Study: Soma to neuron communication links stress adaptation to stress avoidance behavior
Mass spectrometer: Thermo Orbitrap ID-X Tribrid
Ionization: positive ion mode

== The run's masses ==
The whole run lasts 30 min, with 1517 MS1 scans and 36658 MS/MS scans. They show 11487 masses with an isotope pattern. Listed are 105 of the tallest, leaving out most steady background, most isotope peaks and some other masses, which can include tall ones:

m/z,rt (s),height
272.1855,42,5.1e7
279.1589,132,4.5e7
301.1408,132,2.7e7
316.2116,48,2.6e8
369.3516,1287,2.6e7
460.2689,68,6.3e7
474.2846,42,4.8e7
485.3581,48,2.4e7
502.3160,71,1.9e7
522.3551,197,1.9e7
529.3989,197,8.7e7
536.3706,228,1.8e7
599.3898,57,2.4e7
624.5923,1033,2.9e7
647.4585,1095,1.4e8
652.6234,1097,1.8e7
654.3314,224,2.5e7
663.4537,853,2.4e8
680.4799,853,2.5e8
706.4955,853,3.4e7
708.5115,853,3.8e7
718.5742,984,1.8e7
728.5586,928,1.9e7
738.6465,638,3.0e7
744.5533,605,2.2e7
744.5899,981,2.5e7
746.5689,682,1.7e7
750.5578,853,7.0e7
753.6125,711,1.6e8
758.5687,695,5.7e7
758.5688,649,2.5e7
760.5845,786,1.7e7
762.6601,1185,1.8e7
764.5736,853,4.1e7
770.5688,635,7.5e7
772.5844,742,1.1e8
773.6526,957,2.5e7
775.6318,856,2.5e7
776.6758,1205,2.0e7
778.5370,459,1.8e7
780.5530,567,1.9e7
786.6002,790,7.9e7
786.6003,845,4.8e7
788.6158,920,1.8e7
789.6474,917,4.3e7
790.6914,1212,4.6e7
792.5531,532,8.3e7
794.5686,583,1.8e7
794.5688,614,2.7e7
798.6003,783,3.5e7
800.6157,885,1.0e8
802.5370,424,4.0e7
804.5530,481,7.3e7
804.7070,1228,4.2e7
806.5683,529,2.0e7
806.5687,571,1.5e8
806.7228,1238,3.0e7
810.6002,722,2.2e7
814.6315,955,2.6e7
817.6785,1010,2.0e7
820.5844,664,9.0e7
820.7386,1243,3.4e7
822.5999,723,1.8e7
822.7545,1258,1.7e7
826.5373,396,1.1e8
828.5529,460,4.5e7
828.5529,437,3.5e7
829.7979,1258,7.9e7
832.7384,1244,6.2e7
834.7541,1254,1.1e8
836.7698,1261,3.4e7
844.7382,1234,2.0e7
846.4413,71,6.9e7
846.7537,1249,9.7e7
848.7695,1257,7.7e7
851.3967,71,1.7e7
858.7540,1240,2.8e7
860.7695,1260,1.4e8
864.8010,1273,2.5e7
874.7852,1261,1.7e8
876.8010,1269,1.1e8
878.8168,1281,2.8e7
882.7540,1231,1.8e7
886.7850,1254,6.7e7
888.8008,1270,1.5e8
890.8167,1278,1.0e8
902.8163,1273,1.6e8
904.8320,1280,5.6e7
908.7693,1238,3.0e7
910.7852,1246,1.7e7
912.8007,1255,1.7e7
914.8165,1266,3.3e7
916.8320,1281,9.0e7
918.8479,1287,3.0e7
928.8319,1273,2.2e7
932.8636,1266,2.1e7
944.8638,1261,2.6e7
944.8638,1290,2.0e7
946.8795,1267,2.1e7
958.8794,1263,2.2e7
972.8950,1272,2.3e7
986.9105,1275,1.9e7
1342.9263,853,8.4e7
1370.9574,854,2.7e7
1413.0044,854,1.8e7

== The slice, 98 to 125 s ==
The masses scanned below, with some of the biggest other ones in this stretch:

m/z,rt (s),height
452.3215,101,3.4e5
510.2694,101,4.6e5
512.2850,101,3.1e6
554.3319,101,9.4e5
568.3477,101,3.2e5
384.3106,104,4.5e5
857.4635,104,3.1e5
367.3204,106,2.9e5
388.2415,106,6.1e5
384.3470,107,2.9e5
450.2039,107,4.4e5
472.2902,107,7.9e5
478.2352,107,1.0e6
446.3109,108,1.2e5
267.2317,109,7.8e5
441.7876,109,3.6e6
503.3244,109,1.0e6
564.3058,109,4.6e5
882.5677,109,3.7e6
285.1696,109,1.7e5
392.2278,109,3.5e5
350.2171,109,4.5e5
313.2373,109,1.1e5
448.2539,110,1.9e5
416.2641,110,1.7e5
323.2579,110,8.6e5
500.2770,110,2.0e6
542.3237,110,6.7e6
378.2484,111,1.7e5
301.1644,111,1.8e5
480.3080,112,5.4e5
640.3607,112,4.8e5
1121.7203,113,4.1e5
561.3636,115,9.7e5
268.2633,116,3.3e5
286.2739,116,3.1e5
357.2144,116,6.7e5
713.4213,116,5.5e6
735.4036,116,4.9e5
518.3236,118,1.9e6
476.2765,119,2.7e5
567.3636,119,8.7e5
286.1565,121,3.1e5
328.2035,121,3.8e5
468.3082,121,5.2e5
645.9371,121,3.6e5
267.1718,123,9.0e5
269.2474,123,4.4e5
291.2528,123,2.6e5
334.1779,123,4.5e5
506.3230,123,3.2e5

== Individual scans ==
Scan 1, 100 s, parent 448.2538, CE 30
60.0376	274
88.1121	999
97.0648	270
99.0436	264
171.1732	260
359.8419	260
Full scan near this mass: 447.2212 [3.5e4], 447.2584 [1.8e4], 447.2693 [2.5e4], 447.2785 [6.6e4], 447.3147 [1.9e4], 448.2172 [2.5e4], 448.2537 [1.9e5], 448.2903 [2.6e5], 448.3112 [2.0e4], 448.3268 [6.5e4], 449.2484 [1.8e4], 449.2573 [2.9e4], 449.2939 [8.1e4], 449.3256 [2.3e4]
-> Ion formula probably C21H38NO9+. This ion alone may not settle the call. (p = 0.76) The spectrum may be mixed.
Fragment ions:
  171.1732 C11H23O+
  99.0436 C5H7O2+
  97.0648 C6H9O+
  88.1121 C5H14N+

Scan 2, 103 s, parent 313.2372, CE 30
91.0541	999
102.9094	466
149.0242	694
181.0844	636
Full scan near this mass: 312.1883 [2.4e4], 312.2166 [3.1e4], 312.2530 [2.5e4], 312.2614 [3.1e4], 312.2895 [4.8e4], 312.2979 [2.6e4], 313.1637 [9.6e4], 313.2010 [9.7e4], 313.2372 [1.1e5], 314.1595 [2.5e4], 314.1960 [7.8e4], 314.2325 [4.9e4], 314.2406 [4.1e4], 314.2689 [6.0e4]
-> Ion formula probably C18H33O4+. A better scan would help confirm this. The spectrum may be mixed.

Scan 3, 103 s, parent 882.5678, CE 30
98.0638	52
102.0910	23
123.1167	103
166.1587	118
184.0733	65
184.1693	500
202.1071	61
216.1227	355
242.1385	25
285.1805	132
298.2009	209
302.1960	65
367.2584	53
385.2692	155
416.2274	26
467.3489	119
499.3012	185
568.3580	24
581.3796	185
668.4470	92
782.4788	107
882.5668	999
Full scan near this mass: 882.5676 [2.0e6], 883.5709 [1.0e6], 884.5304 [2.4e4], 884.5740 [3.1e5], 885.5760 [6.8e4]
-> Low-mass fragments fit 166.1587 C11H20N+, 123.1167 C9H15+. No formula scored well. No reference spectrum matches.

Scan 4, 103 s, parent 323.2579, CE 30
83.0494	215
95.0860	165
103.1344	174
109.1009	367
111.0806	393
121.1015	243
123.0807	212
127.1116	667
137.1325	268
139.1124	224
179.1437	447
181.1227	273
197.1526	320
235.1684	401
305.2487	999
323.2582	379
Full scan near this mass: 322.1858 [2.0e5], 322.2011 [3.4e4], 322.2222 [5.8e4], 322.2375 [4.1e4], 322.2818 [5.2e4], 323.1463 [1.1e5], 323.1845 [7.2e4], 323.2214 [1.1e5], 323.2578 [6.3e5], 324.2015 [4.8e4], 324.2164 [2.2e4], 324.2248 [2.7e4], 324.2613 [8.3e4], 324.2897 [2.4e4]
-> The ion is C20H35O3+. (p = 1.00).
Fragment ions:
  323.2582 C20H35O3+ (precursor)
  235.1684 C15H23O2+ loss of C5H12O
  197.1526 C12H21O2+
  181.1227 C11H17O2+
  179.1437 C12H19O+
  139.1124 C9H15O+
  137.1325 C10H17+
  127.1116 C8H15O+
  123.0807 C8H11O+
  121.1015 C9H13+
  111.0806 C7H11O+
  109.1009 C8H13+
  95.0860 C7H11+
  83.0494 C5H7O+

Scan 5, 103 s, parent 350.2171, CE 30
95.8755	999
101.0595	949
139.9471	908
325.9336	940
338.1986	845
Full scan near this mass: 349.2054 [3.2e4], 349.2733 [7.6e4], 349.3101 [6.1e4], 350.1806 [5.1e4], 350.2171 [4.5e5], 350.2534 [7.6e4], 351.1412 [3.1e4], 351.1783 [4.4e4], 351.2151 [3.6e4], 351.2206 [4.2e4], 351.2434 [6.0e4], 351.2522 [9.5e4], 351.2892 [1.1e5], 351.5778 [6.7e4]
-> Ion formula probably C16H32NO7+. This ion alone may not settle the call. Much of the strong signal is not assigned to this ion.

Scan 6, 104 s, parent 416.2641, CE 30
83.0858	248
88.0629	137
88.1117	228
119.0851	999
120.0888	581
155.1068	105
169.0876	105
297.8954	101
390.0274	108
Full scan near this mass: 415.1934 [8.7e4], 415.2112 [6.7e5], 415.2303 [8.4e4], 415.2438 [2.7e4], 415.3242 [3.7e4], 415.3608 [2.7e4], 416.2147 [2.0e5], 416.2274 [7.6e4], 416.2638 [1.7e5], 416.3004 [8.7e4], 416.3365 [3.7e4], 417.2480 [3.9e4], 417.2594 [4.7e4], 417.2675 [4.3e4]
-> Low-mass fragments fit 155.1068 C9H15O2+, 119.0851 C9H11+, 88.1117 C5H14N+, 83.0858 C6H11+. No formula scored well. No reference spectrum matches. The spectrum may be mixed.

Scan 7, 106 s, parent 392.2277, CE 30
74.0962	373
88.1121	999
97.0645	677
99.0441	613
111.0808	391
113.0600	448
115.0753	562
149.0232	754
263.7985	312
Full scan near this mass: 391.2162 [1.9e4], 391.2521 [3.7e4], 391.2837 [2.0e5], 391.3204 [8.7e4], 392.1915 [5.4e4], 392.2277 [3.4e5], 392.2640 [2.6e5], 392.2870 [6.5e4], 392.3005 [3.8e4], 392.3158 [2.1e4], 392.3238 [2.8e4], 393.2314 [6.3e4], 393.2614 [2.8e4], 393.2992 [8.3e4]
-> Ion formula probably C18H34NO8+. (p = 0.74) The spectrum may be mixed.
Fragment ions:
  149.0232 C8H5O3+
  115.0753 C6H11O2+
  113.0600 C6H9O2+
  111.0808 C7H11O+
  99.0441 C5H7O2+
  97.0645 C6H9O+
  88.1121 C5H14N+
  74.0962 C4H12N+

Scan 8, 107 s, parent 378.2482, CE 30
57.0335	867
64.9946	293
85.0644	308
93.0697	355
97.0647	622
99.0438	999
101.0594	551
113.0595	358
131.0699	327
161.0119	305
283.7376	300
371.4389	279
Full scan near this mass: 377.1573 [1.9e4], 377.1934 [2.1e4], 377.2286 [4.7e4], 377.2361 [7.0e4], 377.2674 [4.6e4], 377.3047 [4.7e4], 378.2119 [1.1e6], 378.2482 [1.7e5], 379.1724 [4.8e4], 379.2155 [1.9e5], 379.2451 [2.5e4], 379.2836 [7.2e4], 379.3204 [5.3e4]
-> Ion C18H36NO7+, likely [M+NH4]+ of C18H32O7; structure open. (p = 0.85) The spectrum may be mixed.
Fragment ions:
  131.0699 C6H11O3+
  113.0595 C6H9O2+
  101.0594 C5H9O2+
  99.0438 C5H7O2+
  97.0647 C6H9O+
  93.0697 C7H9+
  85.0644 C5H9O+
  57.0335 C3H5O+

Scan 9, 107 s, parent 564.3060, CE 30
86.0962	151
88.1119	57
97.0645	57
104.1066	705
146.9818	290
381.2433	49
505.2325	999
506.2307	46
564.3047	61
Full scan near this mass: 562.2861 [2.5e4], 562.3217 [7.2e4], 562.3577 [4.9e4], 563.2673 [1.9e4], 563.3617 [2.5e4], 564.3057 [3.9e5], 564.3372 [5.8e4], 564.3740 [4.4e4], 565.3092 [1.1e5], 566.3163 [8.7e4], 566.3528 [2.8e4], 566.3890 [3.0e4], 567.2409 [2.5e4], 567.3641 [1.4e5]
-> Probably LPC 20:5, C28H48NO7P, as [M+Na]+. (p = 0.71).
Fragment ions:
  564.3047 C28H48NNaO7P+ (precursor)
  505.2325 C25H39NaO7P+ loss of C3H9N
  146.9818 C2H5NaO4P+
  104.1066 C5H14NO+
  97.0645 C6H9O+
  88.1119 C5H14N+
  86.0962 C5H12N+

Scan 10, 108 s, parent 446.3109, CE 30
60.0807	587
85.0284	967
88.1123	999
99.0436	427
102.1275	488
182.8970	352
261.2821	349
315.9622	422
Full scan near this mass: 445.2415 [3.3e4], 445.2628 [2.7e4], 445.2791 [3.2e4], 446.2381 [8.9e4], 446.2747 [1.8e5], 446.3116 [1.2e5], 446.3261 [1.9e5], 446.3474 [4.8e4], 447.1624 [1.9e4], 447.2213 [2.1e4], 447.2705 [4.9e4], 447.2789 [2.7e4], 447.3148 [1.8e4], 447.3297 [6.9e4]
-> Ion C23H44NO7+, likely [M+H]+ of C23H43NO7; structure open. (p = 0.91) Class: Fatty Acyls. A better scan would help confirm this. The spectrum may be mixed.
Fragment ions:
  102.1275 C6H16N+
  99.0436 C5H7O2+
  88.1123 C5H14N+
  85.0284 C4H5O2+
  60.0807 C3H10N+

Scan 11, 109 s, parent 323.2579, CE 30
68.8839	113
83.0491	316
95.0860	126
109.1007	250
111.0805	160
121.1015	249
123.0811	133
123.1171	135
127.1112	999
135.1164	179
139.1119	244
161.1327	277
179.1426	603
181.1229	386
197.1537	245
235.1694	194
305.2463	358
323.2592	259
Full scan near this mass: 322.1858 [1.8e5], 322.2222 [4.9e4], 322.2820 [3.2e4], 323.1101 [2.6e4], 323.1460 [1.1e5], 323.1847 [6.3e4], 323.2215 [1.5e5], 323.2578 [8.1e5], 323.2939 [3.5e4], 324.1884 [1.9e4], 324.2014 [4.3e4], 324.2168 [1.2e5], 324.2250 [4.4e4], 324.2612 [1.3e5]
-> The ion is C20H35O3+. (p = 1.00).
Fragment ions:
  323.2592 C20H35O3+ (precursor)
  305.2463 C20H33O2+ loss of H2O
  235.1694 C15H23O2+ loss of C5H12O
  197.1537 C12H21O2+
  181.1229 C11H17O2+
  179.1426 C12H19O+
  161.1327 C12H17+
  139.1119 C9H15O+
  135.1164 C10H15+
  127.1112 C8H15O+
  123.1171 C9H15+
  123.0811 C8H11O+
  121.1015 C9H13+
  111.0805 C7H11O+
  109.1007 C8H13+
  95.0860 C7H11+
  83.0491 C5H7O+

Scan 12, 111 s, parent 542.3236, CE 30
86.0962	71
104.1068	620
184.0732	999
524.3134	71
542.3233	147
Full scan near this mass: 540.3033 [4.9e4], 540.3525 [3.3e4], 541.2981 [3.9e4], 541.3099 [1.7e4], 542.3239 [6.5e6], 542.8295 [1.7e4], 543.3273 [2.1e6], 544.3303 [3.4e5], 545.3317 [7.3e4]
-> Comes out with scan 9, and together they fit one molecule, C28H48NO7P, as [M+Na]+ there and [M+H]+ here. lysophosphatidylcholine; LPC 20:5; C28H48NO7P; [M+H]+.
Fragment ions:
  542.3233 C28H49NO7P+ (precursor)
  524.3134 C28H47NO6P+ loss of H2O
  184.0732 C5H15NO4P+
  104.1068 C5H14NO+
  86.0962 C5H12N+

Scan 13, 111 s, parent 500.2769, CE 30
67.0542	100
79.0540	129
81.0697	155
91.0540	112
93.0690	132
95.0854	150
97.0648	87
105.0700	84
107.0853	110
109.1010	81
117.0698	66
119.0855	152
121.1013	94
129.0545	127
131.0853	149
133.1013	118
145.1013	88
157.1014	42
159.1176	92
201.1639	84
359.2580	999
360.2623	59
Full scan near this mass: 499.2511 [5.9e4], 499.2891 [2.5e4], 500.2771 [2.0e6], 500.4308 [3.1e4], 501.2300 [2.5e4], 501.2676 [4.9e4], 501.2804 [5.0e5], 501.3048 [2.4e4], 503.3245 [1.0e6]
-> Level 3: LPE 20:5 | C25H42NO7P | [M+H]+.
Fragment ions:
  359.2580 C23H35O3+
  201.1639 C15H21+
  157.1014 C12H13+
  145.1013 C11H13+
  133.1013 C10H13+
  131.0853 C10H11+
  129.0545 C6H9O3+
  121.1013 C9H13+
  119.0855 C9H11+
  117.0698 C9H9+
  109.1010 C8H13+
  107.0853 C8H11+
  105.0700 C8H9+
  97.0648 C6H9O+
  95.0854 C7H11+
  93.0690 C7H9+
  91.0540 C7H7+
  81.0697 C6H9+
  79.0540 C6H7+
  67.0542 C5H7+

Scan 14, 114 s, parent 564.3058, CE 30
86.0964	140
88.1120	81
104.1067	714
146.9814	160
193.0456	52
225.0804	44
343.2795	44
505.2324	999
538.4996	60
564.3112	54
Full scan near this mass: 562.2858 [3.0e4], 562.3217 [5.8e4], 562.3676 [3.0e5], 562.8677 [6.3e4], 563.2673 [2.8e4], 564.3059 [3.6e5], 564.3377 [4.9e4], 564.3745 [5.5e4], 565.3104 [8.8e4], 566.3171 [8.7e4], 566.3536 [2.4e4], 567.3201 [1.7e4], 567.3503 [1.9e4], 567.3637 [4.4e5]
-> Tentatively the lipid LPC 20:5 (C28H48NO7P, [M+Na]+). (p = 0.66).
Fragment ions:
  564.3112 C28H48NNaO7P+ (precursor)
  505.2324 C25H39NaO7P+ loss of C3H9N
  146.9814 C2H5NaO4P+
  104.1067 C5H14NO+
  88.1120 C5H14N+
  86.0964 C5H12N+

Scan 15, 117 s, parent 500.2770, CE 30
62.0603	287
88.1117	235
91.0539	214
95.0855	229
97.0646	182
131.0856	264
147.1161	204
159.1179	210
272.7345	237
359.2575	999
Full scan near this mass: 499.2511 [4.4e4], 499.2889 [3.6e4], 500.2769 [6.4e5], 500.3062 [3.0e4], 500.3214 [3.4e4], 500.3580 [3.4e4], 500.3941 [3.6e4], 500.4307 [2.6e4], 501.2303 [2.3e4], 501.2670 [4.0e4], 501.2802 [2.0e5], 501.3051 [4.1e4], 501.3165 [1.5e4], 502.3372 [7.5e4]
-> Fragments are those of a lysophosphatidylethanolamine. Mass fits LPE 20:5, C25H42NO7P, as [M+H]+.
Fragment ions:
  359.2575 C23H35O3+
  147.1161 C11H15+
  131.0856 C10H11+
  97.0646 C6H9O+
  95.0855 C7H11+
  91.0539 C7H7+
  88.1117 C5H14N+
  62.0603 C2H8NO+

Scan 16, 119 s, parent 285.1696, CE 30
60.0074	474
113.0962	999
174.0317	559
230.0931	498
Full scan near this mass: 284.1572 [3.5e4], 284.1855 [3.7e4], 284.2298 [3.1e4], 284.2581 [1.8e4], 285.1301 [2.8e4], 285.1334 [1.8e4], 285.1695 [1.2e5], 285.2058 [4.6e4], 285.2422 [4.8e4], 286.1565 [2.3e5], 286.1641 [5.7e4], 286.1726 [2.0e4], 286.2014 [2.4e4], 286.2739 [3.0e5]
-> The ion is C15H25O5+. A better scan would help confirm this. Much of the strong signal is not assigned to this ion. The spectrum may be mixed.

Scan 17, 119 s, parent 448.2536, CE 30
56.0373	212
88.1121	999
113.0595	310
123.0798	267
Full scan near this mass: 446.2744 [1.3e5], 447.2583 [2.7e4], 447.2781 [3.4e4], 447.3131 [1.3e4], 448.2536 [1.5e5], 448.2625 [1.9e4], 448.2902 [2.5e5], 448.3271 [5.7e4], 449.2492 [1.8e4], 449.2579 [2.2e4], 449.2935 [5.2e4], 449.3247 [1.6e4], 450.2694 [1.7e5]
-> The ion is C21H38NO9+. A better scan would help confirm this. (p = 0.96) The spectrum may be mixed.
Fragment ions:
  123.0798 C8H11O+
  113.0595 C6H9O2+
  88.1121 C5H14N+

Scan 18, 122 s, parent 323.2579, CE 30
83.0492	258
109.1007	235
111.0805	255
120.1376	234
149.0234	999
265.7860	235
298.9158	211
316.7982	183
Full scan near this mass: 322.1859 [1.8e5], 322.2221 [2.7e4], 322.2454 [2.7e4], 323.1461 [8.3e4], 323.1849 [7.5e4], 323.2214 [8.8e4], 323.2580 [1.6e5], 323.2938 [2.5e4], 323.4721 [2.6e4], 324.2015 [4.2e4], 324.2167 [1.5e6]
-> Ion formula probably C20H35O3+. The spectrum may be mixed.

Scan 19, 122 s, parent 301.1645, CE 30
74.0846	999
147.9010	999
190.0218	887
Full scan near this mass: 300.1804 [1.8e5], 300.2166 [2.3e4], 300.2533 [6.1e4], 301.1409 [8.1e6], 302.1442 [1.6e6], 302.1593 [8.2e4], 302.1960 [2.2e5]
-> Ion formula probably C15H25O6+. A better scan would help confirm this. The spectrum may be mixed.

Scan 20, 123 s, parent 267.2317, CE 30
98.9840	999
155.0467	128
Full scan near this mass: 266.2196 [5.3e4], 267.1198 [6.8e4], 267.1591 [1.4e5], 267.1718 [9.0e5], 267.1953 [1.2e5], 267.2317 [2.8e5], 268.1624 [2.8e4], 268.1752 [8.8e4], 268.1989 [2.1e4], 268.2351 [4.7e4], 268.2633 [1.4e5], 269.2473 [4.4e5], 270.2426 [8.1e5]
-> Ion formula probably C17H31O2+. A better scan would help confirm this. Much of the strong signal is not assigned to this ion. The spectrum may be mixed.

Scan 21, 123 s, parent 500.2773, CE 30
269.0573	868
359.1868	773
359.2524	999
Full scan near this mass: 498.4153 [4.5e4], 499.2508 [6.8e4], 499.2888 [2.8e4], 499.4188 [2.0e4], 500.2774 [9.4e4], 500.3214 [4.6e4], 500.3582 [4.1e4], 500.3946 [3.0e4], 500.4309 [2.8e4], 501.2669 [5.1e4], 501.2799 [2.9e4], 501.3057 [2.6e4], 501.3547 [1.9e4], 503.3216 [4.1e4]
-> The ion is C25H43NO7P+. A better scan would help confirm this. The spectrum may be mixed.

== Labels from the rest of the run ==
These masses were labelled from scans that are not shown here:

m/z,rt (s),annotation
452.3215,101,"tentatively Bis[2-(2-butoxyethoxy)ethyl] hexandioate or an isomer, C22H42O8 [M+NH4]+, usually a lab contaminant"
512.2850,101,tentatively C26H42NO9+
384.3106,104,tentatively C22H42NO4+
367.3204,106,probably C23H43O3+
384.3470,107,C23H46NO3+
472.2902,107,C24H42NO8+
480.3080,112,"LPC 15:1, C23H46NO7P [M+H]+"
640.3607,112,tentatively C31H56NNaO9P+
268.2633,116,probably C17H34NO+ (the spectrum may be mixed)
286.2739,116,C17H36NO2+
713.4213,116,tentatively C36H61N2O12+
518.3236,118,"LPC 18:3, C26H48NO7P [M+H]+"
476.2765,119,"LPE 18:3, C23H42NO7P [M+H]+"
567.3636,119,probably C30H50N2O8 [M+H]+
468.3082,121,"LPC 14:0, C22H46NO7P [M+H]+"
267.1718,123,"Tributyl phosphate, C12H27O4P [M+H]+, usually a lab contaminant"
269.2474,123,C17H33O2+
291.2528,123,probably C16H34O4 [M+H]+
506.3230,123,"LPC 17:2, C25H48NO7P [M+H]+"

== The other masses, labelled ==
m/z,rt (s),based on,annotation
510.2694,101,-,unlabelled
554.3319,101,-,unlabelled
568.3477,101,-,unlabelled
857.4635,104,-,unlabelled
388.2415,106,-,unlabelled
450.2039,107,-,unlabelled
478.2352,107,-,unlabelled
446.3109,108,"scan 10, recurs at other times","probably C23H43NO7 [M+H]+ (the spectrum may be mixed) (perhaps background, or a peak's tail)"
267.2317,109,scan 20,tentatively C17H31O2+ (the spectrum may be mixed)
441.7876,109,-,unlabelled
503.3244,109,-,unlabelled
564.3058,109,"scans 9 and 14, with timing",probably [M+Na]+ of the molecule that gives 542.3237 (LPC 20:5)
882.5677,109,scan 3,unlabelled
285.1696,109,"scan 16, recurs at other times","probably C15H25O5+ (the spectrum may be mixed) (perhaps background, or a peak's tail)"
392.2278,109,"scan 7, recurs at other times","tentatively C18H34NO8+ (the spectrum may be mixed) (perhaps background, or a peak's tail)"
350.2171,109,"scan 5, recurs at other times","tentatively C16H32NO7+ (the spectrum may be mixed) (perhaps background, or a peak's tail)"
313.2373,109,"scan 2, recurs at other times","tentatively C18H33O4+ (the spectrum may be mixed) (perhaps background, or a peak's tail)"
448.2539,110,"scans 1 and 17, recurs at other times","tentatively C21H38NO9+ (the spectrum may be mixed) (perhaps background, or a peak's tail)"
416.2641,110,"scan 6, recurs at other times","unlabelled (perhaps background, or a peak's tail)"
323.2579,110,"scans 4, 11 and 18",C20H35O3+
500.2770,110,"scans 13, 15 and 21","LPE 20:5, C25H42NO7P [M+H]+"
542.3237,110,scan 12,"LPC 20:5, C28H48NO7P [M+H]+"
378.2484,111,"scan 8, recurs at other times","probably C18H32O7 [M+NH4]+ (the spectrum may be mixed) (perhaps background, or a peak's tail)"
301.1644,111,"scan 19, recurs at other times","tentatively C15H25O6+ (the spectrum may be mixed) (perhaps background, or a peak's tail)"
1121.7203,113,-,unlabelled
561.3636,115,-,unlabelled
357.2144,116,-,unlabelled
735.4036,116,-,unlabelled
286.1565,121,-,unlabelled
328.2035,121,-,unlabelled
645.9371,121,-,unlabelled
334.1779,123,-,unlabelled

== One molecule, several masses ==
- At 110 s, 2 masses probably come from one molecule, LPC 20:5 (C28H48NO7P): 542.3237 [M+H]+ and 564.3058 [M+Na]+.